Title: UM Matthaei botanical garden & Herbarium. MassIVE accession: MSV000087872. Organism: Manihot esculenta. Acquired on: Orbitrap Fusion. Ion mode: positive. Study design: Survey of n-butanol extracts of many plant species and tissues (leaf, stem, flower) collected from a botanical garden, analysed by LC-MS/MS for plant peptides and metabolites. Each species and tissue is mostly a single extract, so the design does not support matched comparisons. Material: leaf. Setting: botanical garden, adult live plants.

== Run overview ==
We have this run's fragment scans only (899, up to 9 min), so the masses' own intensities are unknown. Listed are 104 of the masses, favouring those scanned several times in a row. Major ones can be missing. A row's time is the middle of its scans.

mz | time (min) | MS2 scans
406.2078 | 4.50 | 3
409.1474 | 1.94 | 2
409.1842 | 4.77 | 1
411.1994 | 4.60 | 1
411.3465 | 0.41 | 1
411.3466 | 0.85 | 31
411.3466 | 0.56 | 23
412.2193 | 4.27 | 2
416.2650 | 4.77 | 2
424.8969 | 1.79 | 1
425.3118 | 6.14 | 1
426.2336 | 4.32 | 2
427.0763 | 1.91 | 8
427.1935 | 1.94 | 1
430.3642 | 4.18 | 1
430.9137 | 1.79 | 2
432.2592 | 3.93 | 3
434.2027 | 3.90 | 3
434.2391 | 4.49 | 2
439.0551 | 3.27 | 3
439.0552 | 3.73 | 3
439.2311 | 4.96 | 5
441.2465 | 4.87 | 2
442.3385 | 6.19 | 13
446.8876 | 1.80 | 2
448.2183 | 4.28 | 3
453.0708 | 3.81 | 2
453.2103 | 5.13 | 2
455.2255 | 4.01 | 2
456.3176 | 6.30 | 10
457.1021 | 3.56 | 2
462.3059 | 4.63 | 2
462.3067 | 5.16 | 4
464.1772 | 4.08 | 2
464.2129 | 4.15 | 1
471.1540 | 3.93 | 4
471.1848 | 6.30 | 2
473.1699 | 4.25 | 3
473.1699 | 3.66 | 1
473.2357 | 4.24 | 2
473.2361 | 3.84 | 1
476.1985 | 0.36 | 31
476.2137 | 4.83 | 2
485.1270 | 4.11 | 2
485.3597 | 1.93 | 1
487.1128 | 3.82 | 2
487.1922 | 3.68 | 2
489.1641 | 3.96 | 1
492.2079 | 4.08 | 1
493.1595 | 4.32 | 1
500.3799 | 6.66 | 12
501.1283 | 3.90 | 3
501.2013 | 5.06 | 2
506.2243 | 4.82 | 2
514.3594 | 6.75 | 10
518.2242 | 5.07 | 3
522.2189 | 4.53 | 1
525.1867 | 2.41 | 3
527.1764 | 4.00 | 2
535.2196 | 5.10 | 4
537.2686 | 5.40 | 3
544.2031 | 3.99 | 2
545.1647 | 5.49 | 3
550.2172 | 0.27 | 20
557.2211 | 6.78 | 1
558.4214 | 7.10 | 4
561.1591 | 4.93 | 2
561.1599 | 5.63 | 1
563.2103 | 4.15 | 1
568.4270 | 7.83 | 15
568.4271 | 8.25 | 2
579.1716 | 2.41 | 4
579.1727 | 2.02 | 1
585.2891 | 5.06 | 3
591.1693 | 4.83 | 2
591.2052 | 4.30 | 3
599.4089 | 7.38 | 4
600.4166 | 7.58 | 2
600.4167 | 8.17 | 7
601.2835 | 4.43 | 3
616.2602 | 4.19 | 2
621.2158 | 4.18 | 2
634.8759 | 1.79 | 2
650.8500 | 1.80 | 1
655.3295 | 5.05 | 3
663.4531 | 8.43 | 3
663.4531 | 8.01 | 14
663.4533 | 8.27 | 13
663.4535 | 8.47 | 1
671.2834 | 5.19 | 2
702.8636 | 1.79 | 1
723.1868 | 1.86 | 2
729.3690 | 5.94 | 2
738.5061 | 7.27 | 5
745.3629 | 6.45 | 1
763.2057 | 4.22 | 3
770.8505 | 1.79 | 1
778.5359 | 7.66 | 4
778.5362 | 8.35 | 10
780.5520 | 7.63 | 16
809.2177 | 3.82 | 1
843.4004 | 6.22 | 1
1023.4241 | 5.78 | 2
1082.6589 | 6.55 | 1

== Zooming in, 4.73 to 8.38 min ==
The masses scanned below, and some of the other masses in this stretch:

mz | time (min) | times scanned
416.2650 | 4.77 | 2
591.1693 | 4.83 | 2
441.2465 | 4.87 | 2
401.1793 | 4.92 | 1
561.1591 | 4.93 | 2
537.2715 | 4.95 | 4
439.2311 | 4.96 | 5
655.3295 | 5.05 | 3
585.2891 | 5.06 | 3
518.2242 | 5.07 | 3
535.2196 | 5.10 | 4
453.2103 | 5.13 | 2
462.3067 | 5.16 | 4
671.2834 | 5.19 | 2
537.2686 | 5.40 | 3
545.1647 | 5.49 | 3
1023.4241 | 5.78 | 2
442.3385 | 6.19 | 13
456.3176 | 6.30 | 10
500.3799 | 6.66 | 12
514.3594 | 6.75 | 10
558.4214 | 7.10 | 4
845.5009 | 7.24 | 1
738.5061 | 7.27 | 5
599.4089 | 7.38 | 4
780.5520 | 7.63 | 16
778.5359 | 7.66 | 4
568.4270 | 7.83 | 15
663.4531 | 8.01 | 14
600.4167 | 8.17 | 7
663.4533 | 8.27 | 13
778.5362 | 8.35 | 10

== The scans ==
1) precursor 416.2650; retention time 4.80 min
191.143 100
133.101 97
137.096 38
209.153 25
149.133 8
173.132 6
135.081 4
C21H38NO7+; most likely C21H34O7 as [M+NH4]+. No structure assigned. Confidence 0.74.
Peaks:
- 133.101 C10H13+
- 135.081 C9H11O+
- 137.096 C9H13O+
- 149.133 C11H17+
- 173.132 C13H17+
- 191.143 C13H19O+
- 209.153 C13H21O2+

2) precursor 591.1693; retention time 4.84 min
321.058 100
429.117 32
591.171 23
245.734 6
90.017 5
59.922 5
Tentative composition C26H32NaO14+. Confidence 0.89.
Peaks:
- 321.058 C13H14NaO8+
- 429.117 C20H22NaO9+
- 591.171 C26H32NaO14+ (precursor)

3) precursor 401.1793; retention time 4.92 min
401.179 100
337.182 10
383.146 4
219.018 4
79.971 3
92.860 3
Tentative composition C19H29O9+. This scan alone may not settle the call.

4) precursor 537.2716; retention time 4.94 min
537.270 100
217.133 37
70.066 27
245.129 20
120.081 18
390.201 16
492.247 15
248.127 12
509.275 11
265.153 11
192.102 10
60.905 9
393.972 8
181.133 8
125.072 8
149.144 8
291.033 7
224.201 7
C29H37N4O6+; most likely C29H36N4O6 as [M+H]+. No structure assigned. Confidence 0.92.
Peaks:
- 70.066 C4H8N+
- 120.081 C8H10N+
- 125.072 C6H9N2O+
- 181.133 C10H17N2O+
- 192.102 C11H14NO2+
- 224.201 C14H26NO+
- 245.129 C14H17N2O2+
- 390.201 C20H28N3O5+
- 509.275 C28H37N4O5+ loss of CO
- 537.270 C29H37N4O6+ (precursor)

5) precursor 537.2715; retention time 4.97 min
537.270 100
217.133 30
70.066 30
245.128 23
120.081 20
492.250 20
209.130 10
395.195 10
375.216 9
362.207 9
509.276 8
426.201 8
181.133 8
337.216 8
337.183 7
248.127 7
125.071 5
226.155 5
C29H37N4O6+; most likely C29H36N4O6 as [M+H]+. No structure assigned. Confidence 0.95.
Peaks:
- 70.066 C4H8N+
- 120.081 C8H10N+
- 125.071 C6H9N2O+
- 181.133 C10H17N2O+
- 209.130 C11H17N2O2+
- 217.133 C13H17N2O+
- 226.155 C11H20N3O2+
- 245.128 C14H17N2O2+
- 337.183 C25H23N+•
- 337.216 C23H29O2+
- 362.207 C19H28N3O4+
- 375.216 C22H31O5+
- 395.195 C18H27N4O6+
- 426.201 C23H28N3O5+
- 492.250 C28H34N3O5+ loss of CH3NO
- 509.276 C28H37N4O5+ loss of CO
- 537.270 C29H37N4O6+ (precursor)

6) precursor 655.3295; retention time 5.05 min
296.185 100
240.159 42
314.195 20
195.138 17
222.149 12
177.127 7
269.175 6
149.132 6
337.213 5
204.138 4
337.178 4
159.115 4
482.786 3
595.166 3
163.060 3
Tentative composition C33H51O13+. This scan alone may not settle the call.

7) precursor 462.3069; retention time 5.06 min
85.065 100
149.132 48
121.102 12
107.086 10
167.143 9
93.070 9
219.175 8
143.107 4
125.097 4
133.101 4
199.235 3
C23H44NO8+; most likely C23H40O8 as [M+NH4]+. No structure assigned. Confidence 0.76.
Peaks:
- 85.065 C5H9O+
- 93.070 C7H9+
- 107.086 C8H11+
- 121.102 C9H13+
- 143.107 C8H15O2+
- 149.132 C11H17+
- 167.143 C11H19O+
- 219.175 C15H23O+

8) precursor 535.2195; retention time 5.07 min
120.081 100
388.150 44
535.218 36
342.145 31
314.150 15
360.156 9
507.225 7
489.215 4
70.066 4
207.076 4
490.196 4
Tentative composition C28H31N4O7+. Confidence 0.66.
Peaks:
- 70.066 C4H8N+
- 120.081 C8H10N+
- 207.076 C10H11N2O3+
- 314.150 C17H20N3O3+
- 342.145 C18H20N3O4+
- 360.156 C18H22N3O5+
- 388.150 C19H22N3O6+
- 489.215 C27H29N4O5+ loss of CH2O2
- 507.225 C27H31N4O6+ loss of CO
- 535.218 C28H31N4O7+ (precursor)

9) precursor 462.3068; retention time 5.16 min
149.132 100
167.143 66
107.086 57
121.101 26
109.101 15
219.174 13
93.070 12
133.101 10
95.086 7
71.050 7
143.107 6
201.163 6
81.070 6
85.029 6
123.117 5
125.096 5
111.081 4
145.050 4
C23H44NO8+; most likely C23H40O8 as [M+NH4]+. No structure assigned. Confidence 0.90.
Peaks:
- 71.050 C4H7O+
- 81.070 C6H9+
- 85.029 C4H5O2+
- 93.070 C7H9+
- 95.086 C7H11+
- 107.086 C8H11+
- 109.101 C8H13+
- 111.081 C7H11O+
- 121.101 C9H13+
- 123.117 C9H15+
- 125.096 C8H13O+
- 133.101 C10H13+
- 143.107 C8H15O2+
- 145.050 C6H9O4+
- 149.132 C11H17+
- 167.143 C11H19O+
- 201.163 C15H21+
- 219.174 C15H23O+

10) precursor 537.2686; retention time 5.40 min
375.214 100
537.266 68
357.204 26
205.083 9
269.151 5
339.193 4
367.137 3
C26H42NaO10+; most likely C26H42O10 as [M+Na]+. No structure assigned. Confidence 0.90. Likely class: Prenol lipids.
Peaks:
- 269.151 C16H22NaO2+
- 339.193 C20H28NaO3+
- 357.204 C20H30NaO4+
- 375.214 C20H32NaO5+
- 537.266 C26H42NaO10+ (precursor)

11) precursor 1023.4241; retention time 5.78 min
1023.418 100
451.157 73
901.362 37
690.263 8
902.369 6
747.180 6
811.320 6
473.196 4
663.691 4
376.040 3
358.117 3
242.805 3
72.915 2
Tentative composition C48H72KO21+. This ion alone may not settle the call. Confidence 0.62.
Peaks:
- 451.157 C17H32KO11+
- 690.263 C33H47KO13+•
- 811.320 C35H55O21+
- 901.362 C44H62KO17+
- 1023.418 C48H72KO21+ (precursor)

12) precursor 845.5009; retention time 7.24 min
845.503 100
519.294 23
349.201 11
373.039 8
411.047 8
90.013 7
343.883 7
Tentative composition C45H74NaO13+. Confidence 0.66.
Peaks:
- 349.201 C20H29O5+
- 845.503 C45H74NaO13+ (precursor)

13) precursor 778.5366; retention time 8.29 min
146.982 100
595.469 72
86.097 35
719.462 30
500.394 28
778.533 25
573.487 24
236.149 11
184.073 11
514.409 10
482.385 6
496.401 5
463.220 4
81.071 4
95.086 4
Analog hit: PC 34:1 | [M+Na]+ | delta -4.0313 | -H4. Formula C42H78NO8P, [M+Na]+. Reads as four fewer hydrogens (two more double bonds or rings). Treat the relationship as a lead only.
Peaks:
- 81.071 C6H9+
- 86.097 C5H12N+
- 95.086 C7H11+
- 146.982 C2H5NaO4P+
- 463.220 C23H37NaO6P+
- 719.462 C39H69NaO8P+ loss of C3H9N
- 778.533 C42H78NNaO8P+ (precursor)

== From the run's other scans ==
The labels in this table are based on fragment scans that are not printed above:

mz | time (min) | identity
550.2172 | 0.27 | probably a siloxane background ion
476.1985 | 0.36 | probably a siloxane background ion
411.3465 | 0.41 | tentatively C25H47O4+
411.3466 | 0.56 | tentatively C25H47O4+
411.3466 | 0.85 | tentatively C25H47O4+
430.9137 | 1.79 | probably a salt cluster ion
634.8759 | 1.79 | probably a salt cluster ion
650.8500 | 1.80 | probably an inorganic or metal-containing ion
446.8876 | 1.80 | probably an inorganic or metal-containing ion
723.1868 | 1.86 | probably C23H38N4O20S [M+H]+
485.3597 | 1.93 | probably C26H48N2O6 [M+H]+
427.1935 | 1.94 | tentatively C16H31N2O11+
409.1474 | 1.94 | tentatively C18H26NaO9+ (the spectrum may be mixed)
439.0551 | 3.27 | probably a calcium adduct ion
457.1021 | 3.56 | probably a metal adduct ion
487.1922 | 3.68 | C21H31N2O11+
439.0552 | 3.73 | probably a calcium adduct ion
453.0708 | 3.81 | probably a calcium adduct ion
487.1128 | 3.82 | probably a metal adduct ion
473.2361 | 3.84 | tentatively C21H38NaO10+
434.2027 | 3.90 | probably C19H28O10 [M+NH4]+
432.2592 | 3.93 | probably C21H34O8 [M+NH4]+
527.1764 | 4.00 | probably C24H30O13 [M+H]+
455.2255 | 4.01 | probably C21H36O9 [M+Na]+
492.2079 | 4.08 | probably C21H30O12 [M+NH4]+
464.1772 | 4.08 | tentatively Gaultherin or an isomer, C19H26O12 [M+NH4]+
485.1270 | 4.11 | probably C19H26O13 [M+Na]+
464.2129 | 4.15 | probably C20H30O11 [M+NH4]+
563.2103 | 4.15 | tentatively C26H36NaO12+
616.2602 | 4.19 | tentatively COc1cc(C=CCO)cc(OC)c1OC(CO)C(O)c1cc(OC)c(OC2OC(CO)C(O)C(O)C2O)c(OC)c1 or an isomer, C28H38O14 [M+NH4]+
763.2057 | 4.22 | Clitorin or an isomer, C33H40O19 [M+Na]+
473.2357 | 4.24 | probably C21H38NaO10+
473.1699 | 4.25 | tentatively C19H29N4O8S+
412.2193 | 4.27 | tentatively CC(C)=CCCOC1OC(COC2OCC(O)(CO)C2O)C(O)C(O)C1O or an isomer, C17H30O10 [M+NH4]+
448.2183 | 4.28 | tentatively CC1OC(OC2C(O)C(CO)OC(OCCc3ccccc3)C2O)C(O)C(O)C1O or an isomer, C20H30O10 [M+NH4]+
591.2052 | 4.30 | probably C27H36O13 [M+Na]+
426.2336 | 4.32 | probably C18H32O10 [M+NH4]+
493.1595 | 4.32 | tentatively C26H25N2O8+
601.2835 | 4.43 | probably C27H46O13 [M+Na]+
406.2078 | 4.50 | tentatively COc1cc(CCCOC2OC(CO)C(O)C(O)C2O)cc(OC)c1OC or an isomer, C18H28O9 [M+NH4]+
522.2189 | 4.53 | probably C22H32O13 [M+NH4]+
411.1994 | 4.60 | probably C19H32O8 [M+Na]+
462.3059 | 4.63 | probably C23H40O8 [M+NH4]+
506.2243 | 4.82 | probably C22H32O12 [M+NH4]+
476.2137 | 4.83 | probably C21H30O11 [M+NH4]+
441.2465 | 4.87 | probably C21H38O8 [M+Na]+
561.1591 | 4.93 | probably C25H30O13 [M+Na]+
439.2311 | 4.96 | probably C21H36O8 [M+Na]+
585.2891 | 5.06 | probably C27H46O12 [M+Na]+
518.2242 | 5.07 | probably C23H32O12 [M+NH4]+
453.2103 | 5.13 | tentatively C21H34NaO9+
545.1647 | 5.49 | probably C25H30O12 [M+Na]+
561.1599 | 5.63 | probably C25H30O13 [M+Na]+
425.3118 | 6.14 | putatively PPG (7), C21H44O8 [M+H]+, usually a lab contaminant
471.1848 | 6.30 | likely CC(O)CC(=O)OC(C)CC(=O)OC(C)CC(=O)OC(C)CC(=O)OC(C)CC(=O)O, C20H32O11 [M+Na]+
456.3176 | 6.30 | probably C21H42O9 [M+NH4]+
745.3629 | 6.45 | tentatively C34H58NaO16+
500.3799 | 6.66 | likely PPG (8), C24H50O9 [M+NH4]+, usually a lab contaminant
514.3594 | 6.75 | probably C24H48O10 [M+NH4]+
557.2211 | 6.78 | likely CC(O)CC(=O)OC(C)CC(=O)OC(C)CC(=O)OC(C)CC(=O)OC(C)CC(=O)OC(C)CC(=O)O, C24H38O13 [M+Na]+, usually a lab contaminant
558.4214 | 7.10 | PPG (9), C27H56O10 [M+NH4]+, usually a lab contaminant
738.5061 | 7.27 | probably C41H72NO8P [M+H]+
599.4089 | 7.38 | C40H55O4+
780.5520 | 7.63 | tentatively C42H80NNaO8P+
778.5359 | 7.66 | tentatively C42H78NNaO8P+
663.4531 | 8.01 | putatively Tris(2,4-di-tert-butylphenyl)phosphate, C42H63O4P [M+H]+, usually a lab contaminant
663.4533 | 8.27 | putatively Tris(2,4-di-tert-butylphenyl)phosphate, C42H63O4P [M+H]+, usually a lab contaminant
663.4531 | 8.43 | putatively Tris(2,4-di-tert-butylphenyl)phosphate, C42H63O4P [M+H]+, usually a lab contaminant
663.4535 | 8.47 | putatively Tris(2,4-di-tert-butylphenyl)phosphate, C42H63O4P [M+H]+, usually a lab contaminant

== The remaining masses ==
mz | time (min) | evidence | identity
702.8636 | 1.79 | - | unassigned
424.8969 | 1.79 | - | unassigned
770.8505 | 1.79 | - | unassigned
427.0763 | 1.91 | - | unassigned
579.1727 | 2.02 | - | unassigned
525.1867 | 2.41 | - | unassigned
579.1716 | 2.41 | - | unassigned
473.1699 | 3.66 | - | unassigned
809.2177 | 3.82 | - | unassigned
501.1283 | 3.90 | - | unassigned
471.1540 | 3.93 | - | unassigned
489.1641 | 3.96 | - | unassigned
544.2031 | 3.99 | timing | probably [M+NH4]+ of the molecule that gives 527.1764 (C24H30O13)
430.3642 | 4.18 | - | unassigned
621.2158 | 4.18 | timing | probably [M+Na]+ of the molecule that gives 616.2602 (C28H38O14)
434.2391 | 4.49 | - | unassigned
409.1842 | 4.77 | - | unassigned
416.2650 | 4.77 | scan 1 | probably C21H34O7 [M+NH4]+
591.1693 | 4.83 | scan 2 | tentatively C26H32NaO14+
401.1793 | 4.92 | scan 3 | tentatively C19H29O9+
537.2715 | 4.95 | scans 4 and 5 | probably C29H36N4O6 [M+H]+
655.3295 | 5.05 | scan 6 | tentatively C33H51O13+
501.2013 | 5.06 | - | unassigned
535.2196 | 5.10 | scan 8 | tentatively C28H31N4O7+
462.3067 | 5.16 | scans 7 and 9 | probably C23H40O8 [M+NH4]+
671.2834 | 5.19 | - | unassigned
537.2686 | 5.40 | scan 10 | probably C26H42O10 [M+Na]+
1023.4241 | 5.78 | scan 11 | tentatively C48H72KO21+
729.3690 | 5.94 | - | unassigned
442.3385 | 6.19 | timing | probably [M+NH4]+ of the molecule that gives 425.3118 (putatively PPG (7)), usually a lab contaminant
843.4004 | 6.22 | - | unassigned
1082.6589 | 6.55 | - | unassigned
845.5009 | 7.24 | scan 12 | tentatively C45H74NaO13+
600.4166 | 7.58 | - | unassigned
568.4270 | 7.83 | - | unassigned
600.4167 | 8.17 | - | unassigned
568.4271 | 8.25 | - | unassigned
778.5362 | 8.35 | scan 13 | probably C42H78NO8P [M+Na]+

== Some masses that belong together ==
- At 4.00 min, 2 masses probably come from one molecule, C24H30O13: 527.1764 [M+H]+ and 544.2031 [M+NH4]+.
- At 4.19 min, 2 masses probably come from one molecule, tentatively COc1cc(C=CCO)cc(OC)c1OC(CO)C(O)c1cc(OC)c(OC2OC(CO)C(O)C(O)C2O)c(OC)c1 or an isomer (C28H38O14): 616.2602 [M+NH4]+ and 621.2158 [M+Na]+.
- At 6.14 min, 2 masses probably come from one molecule, putatively PPG (7) (C21H44O8), usually a lab contaminant: 425.3118 [M+H]+ and 442.3385 [M+NH4]+.